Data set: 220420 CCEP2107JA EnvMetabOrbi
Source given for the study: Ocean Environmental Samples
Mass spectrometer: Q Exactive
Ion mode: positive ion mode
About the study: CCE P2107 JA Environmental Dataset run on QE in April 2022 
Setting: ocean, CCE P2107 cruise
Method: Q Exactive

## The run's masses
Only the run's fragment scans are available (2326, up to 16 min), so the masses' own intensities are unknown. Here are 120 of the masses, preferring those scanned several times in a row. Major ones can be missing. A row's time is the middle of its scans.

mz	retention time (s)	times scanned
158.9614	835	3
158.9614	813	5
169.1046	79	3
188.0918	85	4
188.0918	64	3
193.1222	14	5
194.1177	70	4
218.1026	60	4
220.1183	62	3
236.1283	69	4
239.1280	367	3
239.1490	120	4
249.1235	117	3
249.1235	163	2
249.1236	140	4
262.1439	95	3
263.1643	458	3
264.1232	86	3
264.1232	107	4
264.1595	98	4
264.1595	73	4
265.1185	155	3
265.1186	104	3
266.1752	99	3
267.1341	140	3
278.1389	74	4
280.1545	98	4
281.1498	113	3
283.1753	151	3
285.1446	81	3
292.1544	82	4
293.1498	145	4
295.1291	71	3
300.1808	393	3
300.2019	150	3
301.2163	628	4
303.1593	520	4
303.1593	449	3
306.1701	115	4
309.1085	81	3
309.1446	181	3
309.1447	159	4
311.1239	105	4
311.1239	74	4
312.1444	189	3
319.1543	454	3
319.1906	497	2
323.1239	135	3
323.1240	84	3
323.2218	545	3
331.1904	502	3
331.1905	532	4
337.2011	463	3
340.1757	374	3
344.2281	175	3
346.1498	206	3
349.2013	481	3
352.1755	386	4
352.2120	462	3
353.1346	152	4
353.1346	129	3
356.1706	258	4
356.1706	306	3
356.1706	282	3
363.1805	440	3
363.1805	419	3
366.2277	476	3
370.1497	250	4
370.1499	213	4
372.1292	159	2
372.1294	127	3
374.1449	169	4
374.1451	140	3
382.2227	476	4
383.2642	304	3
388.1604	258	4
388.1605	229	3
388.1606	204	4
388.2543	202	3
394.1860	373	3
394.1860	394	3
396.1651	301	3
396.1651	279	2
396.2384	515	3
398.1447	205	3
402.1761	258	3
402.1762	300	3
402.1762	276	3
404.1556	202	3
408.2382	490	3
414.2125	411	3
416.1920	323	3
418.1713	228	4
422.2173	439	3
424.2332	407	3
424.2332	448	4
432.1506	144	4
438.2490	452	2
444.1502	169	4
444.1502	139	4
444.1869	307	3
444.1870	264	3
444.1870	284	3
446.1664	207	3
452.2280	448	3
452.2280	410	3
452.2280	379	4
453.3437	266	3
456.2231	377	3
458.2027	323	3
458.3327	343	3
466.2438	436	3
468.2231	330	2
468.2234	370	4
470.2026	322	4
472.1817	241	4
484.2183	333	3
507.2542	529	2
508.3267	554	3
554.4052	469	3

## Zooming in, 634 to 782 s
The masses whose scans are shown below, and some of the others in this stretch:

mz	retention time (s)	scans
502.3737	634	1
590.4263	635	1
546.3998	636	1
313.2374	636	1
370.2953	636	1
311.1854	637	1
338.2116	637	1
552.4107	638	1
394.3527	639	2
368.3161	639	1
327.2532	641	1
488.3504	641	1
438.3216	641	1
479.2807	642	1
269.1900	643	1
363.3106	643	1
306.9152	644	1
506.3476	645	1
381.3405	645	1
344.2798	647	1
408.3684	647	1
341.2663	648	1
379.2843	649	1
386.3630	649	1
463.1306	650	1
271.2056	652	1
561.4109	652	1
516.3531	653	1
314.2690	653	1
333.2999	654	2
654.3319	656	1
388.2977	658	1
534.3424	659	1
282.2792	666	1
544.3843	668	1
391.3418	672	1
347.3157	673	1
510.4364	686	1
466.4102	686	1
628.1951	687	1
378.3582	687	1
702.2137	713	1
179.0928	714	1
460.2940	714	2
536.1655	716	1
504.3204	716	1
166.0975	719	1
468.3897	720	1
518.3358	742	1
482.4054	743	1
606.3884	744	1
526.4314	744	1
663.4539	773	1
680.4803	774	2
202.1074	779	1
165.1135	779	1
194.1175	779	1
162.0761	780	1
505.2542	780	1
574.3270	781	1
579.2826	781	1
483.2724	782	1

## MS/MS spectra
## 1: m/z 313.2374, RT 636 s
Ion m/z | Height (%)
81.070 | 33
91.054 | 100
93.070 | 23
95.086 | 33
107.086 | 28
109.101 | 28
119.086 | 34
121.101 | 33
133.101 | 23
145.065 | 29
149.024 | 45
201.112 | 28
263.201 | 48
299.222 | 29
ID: Likely formula C18H32O4 ([M+H]+, ion C18H33O4+). (p = 0.84).
Peaks:
  81.070: C6H9+
  91.054: C7H7+
  93.070: C7H9+
  95.086: C7H11+
  107.086: C8H11+
  109.101: C8H13+
  119.086: C9H11+
  121.101: C9H13+
  133.101: C10H13+
  145.065: C10H9O+
  201.112: C10H17O4+
  263.201: C17H27O2+
  299.222: C17H31O4+ (loss of CH2)

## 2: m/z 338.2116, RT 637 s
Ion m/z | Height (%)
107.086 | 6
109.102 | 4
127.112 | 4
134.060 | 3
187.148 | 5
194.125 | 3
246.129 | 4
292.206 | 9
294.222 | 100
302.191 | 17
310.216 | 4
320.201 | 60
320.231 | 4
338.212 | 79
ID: Composition C22H28NO2+; not identified further. (p = 1.00).
Peaks:
  107.086: C8H11+
  187.148: C14H19+
  292.206: C21H26N+ (loss of CH2O2)
  294.222: C21H28N+ (loss of CO2)
  302.191: C22H24N+ (loss of 2 H2O)
  310.216: C21H28NO+ (loss of CO)
  320.201: C22H26NO+ (loss of H2O)
  338.212: C22H28NO2+ (precursor)

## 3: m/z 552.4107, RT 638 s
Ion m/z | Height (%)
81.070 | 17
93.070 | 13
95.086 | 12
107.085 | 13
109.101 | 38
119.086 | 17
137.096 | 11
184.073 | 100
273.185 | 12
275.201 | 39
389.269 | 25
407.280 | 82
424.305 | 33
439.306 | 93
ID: By mass alone: 137.096 C9H13O+, 119.086 C9H11+, 109.101 C8H13+, 107.085 C8H11+, 95.086 C7H11+, 93.070 C7H9+, 81.070 C6H9+.

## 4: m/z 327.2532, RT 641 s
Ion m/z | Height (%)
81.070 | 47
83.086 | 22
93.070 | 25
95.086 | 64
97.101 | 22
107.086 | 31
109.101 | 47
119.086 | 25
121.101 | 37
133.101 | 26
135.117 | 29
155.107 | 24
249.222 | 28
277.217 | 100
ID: Likely formula C19H34O4 ([M+H]+, ion C19H35O4+). (p = 0.71).
Peaks:
  81.070: C6H9+
  83.086: C6H11+
  93.070: C7H9+
  95.086: C7H11+
  97.101: C7H13+
  107.086: C8H11+
  109.101: C8H13+
  119.086: C9H11+
  121.101: C9H13+
  133.101: C10H13+
  135.117: C10H15+
  155.107: C9H15O2+
  249.222: C17H29O+ (loss of C2H6O3)
  277.217: C18H29O2+

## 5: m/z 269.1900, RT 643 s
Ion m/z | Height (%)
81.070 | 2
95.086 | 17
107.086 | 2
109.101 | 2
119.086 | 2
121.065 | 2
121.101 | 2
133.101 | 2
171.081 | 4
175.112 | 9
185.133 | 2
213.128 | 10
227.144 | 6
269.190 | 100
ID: Composition C19H25O+; not identified further. (p = 1.00).
Peaks:
  81.070: C6H9+
  95.086: C7H11+
  107.086: C8H11+
  109.101: C8H13+
  119.086: C9H11+
  121.065: C8H9O+
  121.101: C9H13+
  133.101: C10H13+
  171.081: C12H11O+ (loss of C7H14)
  175.112: C12H15O+ (loss of C7H10)
  185.133: C14H17+ (loss of C5H8O)
  213.128: C15H17O+ (loss of C4H8)
  227.144: C16H19O+ (loss of C3H6)
  269.190: C19H25O+ (precursor)

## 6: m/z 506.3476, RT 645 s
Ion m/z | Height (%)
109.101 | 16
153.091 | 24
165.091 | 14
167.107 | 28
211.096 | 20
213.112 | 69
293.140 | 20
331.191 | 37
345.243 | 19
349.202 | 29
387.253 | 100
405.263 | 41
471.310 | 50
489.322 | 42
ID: Likely formula C29H44O6 ([M+NH4]+, ion C29H48NO6+). (p = 0.97).
Peaks:
  109.101: C8H13+
  153.091: C9H13O2+
  165.091: C10H13O2+
  167.107: C10H15O2+
  211.096: C11H15O4+
  213.112: C11H17O4+
  293.140: C16H21O5+
  331.191: C20H27O4+
  345.243: C22H33O3+
  349.202: C20H29O5+
  387.253: C24H35O4+
  405.263: C24H37O5+
  471.310: C29H43O5+ (loss of H2O + NH3)
  489.322: C29H45O6+ (loss of NH3)

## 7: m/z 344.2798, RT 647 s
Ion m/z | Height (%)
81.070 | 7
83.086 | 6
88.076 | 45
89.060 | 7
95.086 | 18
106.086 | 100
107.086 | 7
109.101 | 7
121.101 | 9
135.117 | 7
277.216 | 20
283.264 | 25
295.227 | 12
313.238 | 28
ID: Composition C19H38NO4+; not identified further. (p = 1.00).
Peaks:
  81.070: C6H9+
  83.086: C6H11+
  95.086: C7H11+
  107.086: C8H11+
  109.101: C8H13+
  121.101: C9H13+
  135.117: C10H15+
  277.216: C18H29O2+
  283.264: C18H35O2+ (loss of CH3NO2)
  295.227: C18H31O3+
  313.238: C18H33O4+ (loss of CH5N)

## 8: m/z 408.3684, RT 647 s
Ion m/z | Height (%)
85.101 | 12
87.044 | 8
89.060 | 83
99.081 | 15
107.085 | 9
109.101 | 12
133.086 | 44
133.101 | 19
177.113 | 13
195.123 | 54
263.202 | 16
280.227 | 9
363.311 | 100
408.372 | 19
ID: Likely formula C22H46O5 ([M+NH4]+, ion C22H50NO5+). (p = 0.91). Class: Organooxygen compounds.
Peaks:
  85.101: C6H13+
  87.044: C4H7O2+
  99.081: C6H11O+
  107.085: C8H11+
  109.101: C8H13+
  133.101: C10H13+
  195.123: C8H19O5+
  363.311: C20H43O5+ (loss of C2H7N)
  408.372: C22H50NO5+ (precursor)
Candidates for C22H46O5 [M+NH4]+, with the chance of each:
  50% 2-[2-[2-(2-tetradecoxyethoxy)ethoxy]ethoxy]ethanol, CCCCCCCCCCCCCCOCCOCCOCCOCCO
  50% other

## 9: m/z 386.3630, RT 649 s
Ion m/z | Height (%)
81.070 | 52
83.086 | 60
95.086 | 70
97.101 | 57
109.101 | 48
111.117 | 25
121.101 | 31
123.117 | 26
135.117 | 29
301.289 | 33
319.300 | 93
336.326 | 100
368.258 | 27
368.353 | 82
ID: Likely formula C23H47NO3 ([M+H]+, ion C23H48NO3+). (p = 0.87). Class: Fatty Acyls.
Peaks:
  81.070: C6H9+
  83.086: C6H11+
  95.086: C7H11+
  97.101: C7H13+
  109.101: C8H13+
  111.117: C8H15+
  121.101: C9H13+
  123.117: C9H15+
  135.117: C10H15+
  301.289: C22H37+
  319.300: C22H39O+
  336.326: C22H42NO+
  368.353: C23H46NO2+ (loss of H2O)

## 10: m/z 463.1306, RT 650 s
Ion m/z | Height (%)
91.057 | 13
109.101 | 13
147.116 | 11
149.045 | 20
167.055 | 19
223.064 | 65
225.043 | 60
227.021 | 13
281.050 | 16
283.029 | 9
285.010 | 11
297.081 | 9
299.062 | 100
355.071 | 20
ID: By mass alone: 149.045 C5H9O5+, 109.101 C8H13+. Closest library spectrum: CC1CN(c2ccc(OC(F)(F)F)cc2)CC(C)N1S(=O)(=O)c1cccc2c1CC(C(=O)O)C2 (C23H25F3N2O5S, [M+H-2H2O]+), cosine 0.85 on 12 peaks; too weak to name it.

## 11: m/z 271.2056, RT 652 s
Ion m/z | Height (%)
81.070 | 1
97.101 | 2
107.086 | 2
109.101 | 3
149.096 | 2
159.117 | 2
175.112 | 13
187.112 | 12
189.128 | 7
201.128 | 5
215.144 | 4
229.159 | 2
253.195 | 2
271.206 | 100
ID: Composition C19H27O+; not identified further. (p = 1.00).
Peaks:
  81.070: C6H9+
  97.101: C7H13+
  107.086: C8H11+
  109.101: C8H13+
  149.096: C10H13O+
  159.117: C12H15+
  175.112: C12H15O+ (loss of C7H12)
  187.112: C13H15O+ (loss of C6H12)
  189.128: C13H17O+ (loss of C6H10)
  201.128: C14H17O+ (loss of C5H10)
  215.144: C15H19O+ (loss of C4H8)
  229.159: C16H21O+ (loss of C3H6)
  253.195: C19H25+ (loss of H2O)
  271.206: C19H27O+ (precursor)

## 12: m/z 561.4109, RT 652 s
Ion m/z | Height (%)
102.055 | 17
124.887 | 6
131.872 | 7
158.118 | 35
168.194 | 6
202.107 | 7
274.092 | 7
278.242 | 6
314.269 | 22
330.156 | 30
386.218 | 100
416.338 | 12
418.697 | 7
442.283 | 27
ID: By mass alone: 158.118 C8H16NO2+, 102.055 C4H8NO2+.

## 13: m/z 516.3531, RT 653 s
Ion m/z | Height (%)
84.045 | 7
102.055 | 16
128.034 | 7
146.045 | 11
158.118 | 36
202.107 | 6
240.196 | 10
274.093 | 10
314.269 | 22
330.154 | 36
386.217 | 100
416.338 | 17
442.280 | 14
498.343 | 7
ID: Likely formula C27H49NO8 ([M+H]+, ion C27H50NO8+). (p = 0.73).
Peaks:
  84.045: C4H6NO+
  102.055: C4H8NO2+
  128.034: C5H6NO3+
  146.045: C5H8NO4+
  158.118: C8H16NO2+
  202.107: C9H16NO4+
  240.196: C14H26NO2+
  274.093: C11H16NO7+
  314.269: C18H36NO3+
  330.154: C15H24NO7+
  386.217: C19H32NO7+
  416.338: C23H46NO5+
  442.280: C23H40NO7+ (loss of C4H10O)
  498.343: C27H48NO7+ (loss of H2O)

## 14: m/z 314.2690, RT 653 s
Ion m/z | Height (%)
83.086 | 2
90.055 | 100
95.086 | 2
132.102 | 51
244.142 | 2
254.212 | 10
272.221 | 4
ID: Composition C18H36NO3+; not identified further. (p = 1.00). Class: Carboxylic acids and derivatives.
Peaks:
  90.055: C3H8NO2+
  132.102: C6H14NO2+
  254.212: C15H28NO2+ (loss of C3H8O)

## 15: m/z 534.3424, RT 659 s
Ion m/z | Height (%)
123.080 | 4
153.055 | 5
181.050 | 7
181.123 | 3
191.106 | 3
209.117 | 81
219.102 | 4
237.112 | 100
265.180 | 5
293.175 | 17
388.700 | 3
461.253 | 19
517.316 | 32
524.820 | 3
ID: Likely formula C30H44O7 ([M+NH4]+, ion C30H48NO7+). (p = 0.93).
Peaks:
  123.080: C8H11O+
  153.055: C8H9O3+
  181.050: C9H9O4+
  209.117: C12H17O3+
  219.102: C13H15O3+
  237.112: C13H17O4+
  265.180: C16H25O3+
  293.175: C17H25O4+
  461.253: C26H37O7+ (loss of C4H11N)
  517.316: C30H45O7+ (loss of NH3)

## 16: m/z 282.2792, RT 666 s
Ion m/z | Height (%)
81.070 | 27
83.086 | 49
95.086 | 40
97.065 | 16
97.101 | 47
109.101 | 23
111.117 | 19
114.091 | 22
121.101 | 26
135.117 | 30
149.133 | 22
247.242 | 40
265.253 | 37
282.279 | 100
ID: A weak lead: FA 18:1 amide, C18H35NO, [M+H]+. (p = 0.52).
Peaks:
  81.070: C6H9+
  83.086: C6H11+
  95.086: C7H11+
  97.065: C6H9O+
  97.101: C7H13+
  109.101: C8H13+
  111.117: C8H15+
  114.091: C6H12NO+
  121.101: C9H13+
  135.117: C10H15+
  149.133: C11H17+
  247.242: C18H31+ (loss of H2O + NH3)
  265.253: C18H33O+ (loss of NH3)
  282.279: C18H36NO+ (precursor)

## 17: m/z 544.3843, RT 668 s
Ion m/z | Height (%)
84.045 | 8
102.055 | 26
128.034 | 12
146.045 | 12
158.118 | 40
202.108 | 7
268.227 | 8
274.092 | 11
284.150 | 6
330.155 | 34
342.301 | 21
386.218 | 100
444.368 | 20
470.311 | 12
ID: Best ion formula, uncertain: C29H54NO8+. (p = 0.89).
Peaks:
  84.045: C4H6NO+
  102.055: C4H8NO2+
  128.034: C5H6NO3+
  146.045: C5H8NO4+
  158.118: C8H16NO2+
  202.108: C9H16NO4+
  268.227: C16H30NO2+
  274.092: C11H16NO7+
  284.150: C14H22NO5+
  330.155: C15H24NO7+
  342.301: C20H40NO3+
  386.218: C19H32NO7+
  444.368: C25H50NO5+
  470.311: C25H44NO7+ (loss of C4H10O)

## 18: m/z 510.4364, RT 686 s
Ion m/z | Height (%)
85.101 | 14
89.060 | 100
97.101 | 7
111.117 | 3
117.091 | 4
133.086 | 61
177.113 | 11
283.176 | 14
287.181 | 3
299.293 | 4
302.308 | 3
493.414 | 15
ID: Likely formula C27H56O7 ([M+NH4]+, ion C27H60NO7+). (p = 0.98). Class: Organooxygen compounds.
Peaks:
  85.101: C6H13+
  97.101: C7H13+
  117.091: C6H13O2+
  283.176: C12H27O7+
Candidates for C27H56O7 [M+NH4]+, with the chance of each:
  50% CCCCCCCCCCCCCCCOCCOCCOCCOCCOCCOCCO
  50% other

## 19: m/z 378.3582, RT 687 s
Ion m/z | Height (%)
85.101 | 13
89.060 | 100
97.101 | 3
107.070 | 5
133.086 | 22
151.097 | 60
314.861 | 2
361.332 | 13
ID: Likely formula C21H44O4 ([M+NH4]+, ion C21H48NO4+). (p = 0.99). Class: Organooxygen compounds.
Peaks:
  85.101: C6H13+
  107.070: C4H11O3+
  151.097: C6H15O4+
  361.332: C21H45O4+ (loss of NH3)
Candidates for C21H44O4 [M+NH4]+, with the chance of each:
  62% 2-[2-(2-pentadecoxyethoxy)ethoxy]ethanol, CCCCCCCCCCCCCCCOCCOCCOCCO
  38% other

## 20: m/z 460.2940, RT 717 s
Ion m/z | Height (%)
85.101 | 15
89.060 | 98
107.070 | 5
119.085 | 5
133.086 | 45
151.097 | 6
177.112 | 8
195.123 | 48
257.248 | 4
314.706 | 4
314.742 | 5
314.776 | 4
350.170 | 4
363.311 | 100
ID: Likely formula C20H42O8S ([M+NH4]+, ion C20H46NO8S+). (p = 0.99).
Peaks:
  85.101: C6H13+
  89.060: C4H9O2+
  107.070: C4H11O3+
  119.085: C9H11+
  133.086: C6H13O3+
  151.097: C6H15O4+
  177.112: C8H17O4+
  195.123: C8H19O5+
  257.248: C16H33O2+
  363.311: C20H43O5+ (loss of H3NO3S)
Candidates for C20H42O8S [M+NH4]+, with the chance of each:
  50% CCCCCCCCCCCCOCCOCCOCCOCCOS(=O)(=O)O
  50% other

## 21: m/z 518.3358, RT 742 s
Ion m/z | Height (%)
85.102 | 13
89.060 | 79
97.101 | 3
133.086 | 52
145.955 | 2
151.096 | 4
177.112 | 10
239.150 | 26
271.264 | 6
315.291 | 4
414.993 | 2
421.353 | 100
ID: Likely CCCCCCCCCCCCCOCCOCCOCCOCCOCCOS(=O)(=O)O or a close isomer (C23H48O9S, [M+NH4]+). (p = 0.70).
Peaks:
  85.102: C6H13+
  89.060: C4H9O2+
  133.086: C6H13O3+
  177.112: C8H17O4+
  239.150: C10H23O6+
  271.264: C17H35O2+
  421.353: C23H49O6+ (loss of H3NO3S)

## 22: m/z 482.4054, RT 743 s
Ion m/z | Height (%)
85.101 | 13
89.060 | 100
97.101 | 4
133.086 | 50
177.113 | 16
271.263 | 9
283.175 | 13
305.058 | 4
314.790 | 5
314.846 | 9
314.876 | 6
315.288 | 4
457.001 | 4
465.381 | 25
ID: Likely formula C25H52O7 ([M+NH4]+, ion C25H56NO7+). (p = 0.96).
Peaks:
  85.101: C6H13+
  97.101: C7H13+
  283.175: C12H27O7+

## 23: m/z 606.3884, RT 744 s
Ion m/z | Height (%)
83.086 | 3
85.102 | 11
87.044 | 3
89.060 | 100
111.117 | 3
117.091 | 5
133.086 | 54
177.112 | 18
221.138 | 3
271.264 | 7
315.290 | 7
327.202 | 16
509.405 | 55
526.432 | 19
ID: Likely formula C27H56O11S ([M+NH4]+, ion C27H60NO11S+). (p = 0.92). Class: Organic sulfuric acids and derivatives.
Peaks:
  85.102: C6H13+
  89.060: C4H9O2+
  117.091: C6H13O2+
  133.086: C6H13O3+
  177.112: C8H17O4+
  271.264: C17H35O2+
  315.290: C19H39O3+
  327.202: C14H31O8+
  509.405: C27H57O8+ (loss of H3NO3S)
Candidates for C27H56O11S [M+NH4]+, with the chance of each:
  47% CCCCCCCCCCCCCOCCOCCOCCOCCOCCOCCOCCOS(=O)(=O)O
  53% other

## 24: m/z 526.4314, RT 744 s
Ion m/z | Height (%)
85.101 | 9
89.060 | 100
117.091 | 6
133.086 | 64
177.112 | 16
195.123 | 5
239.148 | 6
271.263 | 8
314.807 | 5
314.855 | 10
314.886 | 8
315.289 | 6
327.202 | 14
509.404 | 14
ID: Likely formula C27H56O8 ([M+NH4]+, ion C27H60NO8+). (p = 0.95). Class: Organooxygen compounds.
Peaks:
  85.101: C6H13+
  117.091: C6H13O2+
  195.123: C8H19O5+
  239.148: C10H23O6+
  271.263: C17H35O2+
  327.202: C14H31O8+
  509.404: C27H57O8+ (loss of NH3)
Candidates for C27H56O8 [M+NH4]+, with the chance of each:
  19% CCCCCCCCCCCCCOCCOCCOCCOCCOCCOCCOCCO
  10% CCCCCCCCCCCC(C)OCCOCCOCCOCCOCCOCCOCCO (in silico)
  71% other

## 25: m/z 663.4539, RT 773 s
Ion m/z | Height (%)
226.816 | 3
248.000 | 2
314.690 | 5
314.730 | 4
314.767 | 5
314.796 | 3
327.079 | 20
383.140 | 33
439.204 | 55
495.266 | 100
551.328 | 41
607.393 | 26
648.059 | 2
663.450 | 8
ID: [M+H]+, C42H63O4P, CC(C)(C)c1ccc(OP(=O)(Oc2ccc(C(C)(C)C)cc2C(C)(C)C)Oc2ccc(C(C)(C)C)cc2C(C)(C)C)c(C(C)(C)C)c1, Tris(2,4-di-tert-butylphenyl)phosphate [level 2]. Class: Organic acids and derivatives / Organic phosphoric acids and derivatives.
Peaks:
  383.140: C22H24O4P+
  439.204: C26H32O4P+
  495.266: C30H40O4P+
  551.328: C34H48O4P+
  607.393: C38H56O4P+ (loss of C4H8)
  663.450: C42H64O4P+ (precursor)

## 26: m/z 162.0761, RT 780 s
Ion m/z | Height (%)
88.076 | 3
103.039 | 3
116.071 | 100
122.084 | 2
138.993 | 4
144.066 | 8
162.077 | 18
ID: Likely formula C6H11NO4 ([M+H]+, ion C6H12NO4+). (p = 0.89).
Peaks:
  116.071: C5H10NO2+ (loss of CH2O2)
  144.066: C6H10NO3+ (loss of H2O)
  162.077: C6H12NO4+ (precursor)

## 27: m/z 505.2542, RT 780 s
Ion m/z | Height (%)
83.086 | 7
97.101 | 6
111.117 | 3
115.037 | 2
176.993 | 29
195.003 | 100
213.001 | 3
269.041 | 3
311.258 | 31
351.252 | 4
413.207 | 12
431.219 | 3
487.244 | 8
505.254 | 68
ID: [M+Na]+ of LPG 16:1, C22H43O9P. (p = 0.99).
Peaks:
  83.086: C6H11+
  97.101: C7H13+
  176.993: C3H7NaO5P+
  195.003: C3H9NaO6P+
  311.258: C19H35O3+
  413.207: C19H35NaO6P+ (loss of C3H8O3)
  487.244: C22H41NaO8P+ (loss of H2O)
  505.254: C22H43NaO9P+ (precursor)

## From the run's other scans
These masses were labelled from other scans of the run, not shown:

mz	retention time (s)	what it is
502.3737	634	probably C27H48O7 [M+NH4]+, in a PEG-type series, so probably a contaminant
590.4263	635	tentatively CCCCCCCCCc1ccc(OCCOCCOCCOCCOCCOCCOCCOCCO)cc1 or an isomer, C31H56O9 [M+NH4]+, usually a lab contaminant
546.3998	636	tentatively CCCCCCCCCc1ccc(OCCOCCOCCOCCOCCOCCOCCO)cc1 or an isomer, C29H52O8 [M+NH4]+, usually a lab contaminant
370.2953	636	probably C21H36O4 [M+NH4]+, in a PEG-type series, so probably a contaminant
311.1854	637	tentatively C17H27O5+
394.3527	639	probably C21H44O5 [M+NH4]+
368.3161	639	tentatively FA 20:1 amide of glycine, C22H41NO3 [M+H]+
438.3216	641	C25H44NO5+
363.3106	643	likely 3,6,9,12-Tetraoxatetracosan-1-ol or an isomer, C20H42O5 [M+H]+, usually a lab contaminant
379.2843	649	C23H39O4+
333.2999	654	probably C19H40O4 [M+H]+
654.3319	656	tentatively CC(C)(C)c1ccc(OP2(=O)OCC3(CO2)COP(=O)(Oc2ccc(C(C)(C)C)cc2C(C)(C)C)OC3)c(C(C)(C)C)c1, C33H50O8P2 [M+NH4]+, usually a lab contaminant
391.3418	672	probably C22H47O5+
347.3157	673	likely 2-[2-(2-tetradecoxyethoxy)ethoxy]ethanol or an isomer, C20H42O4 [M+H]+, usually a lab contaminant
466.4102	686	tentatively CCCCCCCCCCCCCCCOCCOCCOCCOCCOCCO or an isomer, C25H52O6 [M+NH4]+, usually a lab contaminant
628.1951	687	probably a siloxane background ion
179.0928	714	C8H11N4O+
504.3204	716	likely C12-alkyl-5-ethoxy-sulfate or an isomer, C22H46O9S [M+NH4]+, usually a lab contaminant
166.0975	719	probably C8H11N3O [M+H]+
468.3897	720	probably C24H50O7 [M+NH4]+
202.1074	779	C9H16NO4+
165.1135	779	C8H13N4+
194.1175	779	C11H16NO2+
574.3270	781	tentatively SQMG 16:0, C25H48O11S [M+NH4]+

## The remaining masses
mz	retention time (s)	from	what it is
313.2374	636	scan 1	probably C18H32O4 [M+H]+
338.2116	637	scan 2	C22H28NO2+
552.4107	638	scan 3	unassigned
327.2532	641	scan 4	probably C19H34O4 [M+H]+
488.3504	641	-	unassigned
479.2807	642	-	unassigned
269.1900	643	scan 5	C19H25O+
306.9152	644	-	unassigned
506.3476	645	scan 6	probably C29H44O6 [M+NH4]+
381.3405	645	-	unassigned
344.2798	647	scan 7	C19H38NO4+
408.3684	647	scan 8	probably C22H46O5 [M+NH4]+
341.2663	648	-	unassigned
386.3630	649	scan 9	probably C23H47NO3 [M+H]+
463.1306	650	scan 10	unassigned
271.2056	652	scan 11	C19H27O+
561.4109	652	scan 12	unassigned
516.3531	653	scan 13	probably C27H49NO8 [M+H]+
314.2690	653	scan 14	C18H36NO3+
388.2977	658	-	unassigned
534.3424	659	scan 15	probably C30H44O7 [M+NH4]+
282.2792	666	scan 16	tentatively FA 18:1 amide, C18H35NO [M+H]+, usually a lab contaminant
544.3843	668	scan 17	tentatively C29H54NO8+
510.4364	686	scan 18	probably C27H56O7 [M+NH4]+
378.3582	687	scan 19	probably C21H44O4 [M+NH4]+
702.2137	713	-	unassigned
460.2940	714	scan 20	probably C20H42O8S [M+NH4]+
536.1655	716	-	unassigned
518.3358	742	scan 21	likely CCCCCCCCCCCCCOCCOCCOCCOCCOCCOS(=O)(=O)O or an isomer, C23H48O9S [M+NH4]+, usually a lab contaminant
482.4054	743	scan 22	probably C25H52O7 [M+NH4]+
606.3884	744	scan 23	probably C27H56O11S [M+NH4]+
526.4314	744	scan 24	probably C27H56O8 [M+NH4]+
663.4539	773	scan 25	putatively Tris(2,4-di-tert-butylphenyl)phosphate, C42H63O4P [M+H]+, usually a lab contaminant
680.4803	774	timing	probably [M+NH4]+ of the molecule that gives 663.4539 (putatively Tris(2,4-di-tert-butylphenyl)phosphate), usually a lab contaminant
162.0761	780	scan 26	probably C6H11NO4 [M+H]+
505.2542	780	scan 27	LPG 16:1, C22H43O9P [M+Na]+
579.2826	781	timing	probably [M+Na]+ of the molecule that gives 574.3270 (tentatively SQMG 16:0)
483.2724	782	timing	probably [M+H]+ of the molecule that gives 505.2542 (LPG 16:1)

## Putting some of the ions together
- At 773 s, 2 masses probably come from one molecule, putatively Tris(2,4-di-tert-butylphenyl)phosphate (C42H63O4P), usually a lab contaminant: 663.4539 [M+H]+ and 680.4803 [M+NH4]+.
- At 780 s, 2 masses probably come from one molecule, LPG 16:1 (C22H43O9P): 505.2542 [M+Na]+ and 483.2724 [M+H]+.
- At 781 s, 2 masses probably come from one molecule, tentatively SQMG 16:0 (C25H48O11S): 574.3270 [M+NH4]+ and 579.2826 [M+Na]+.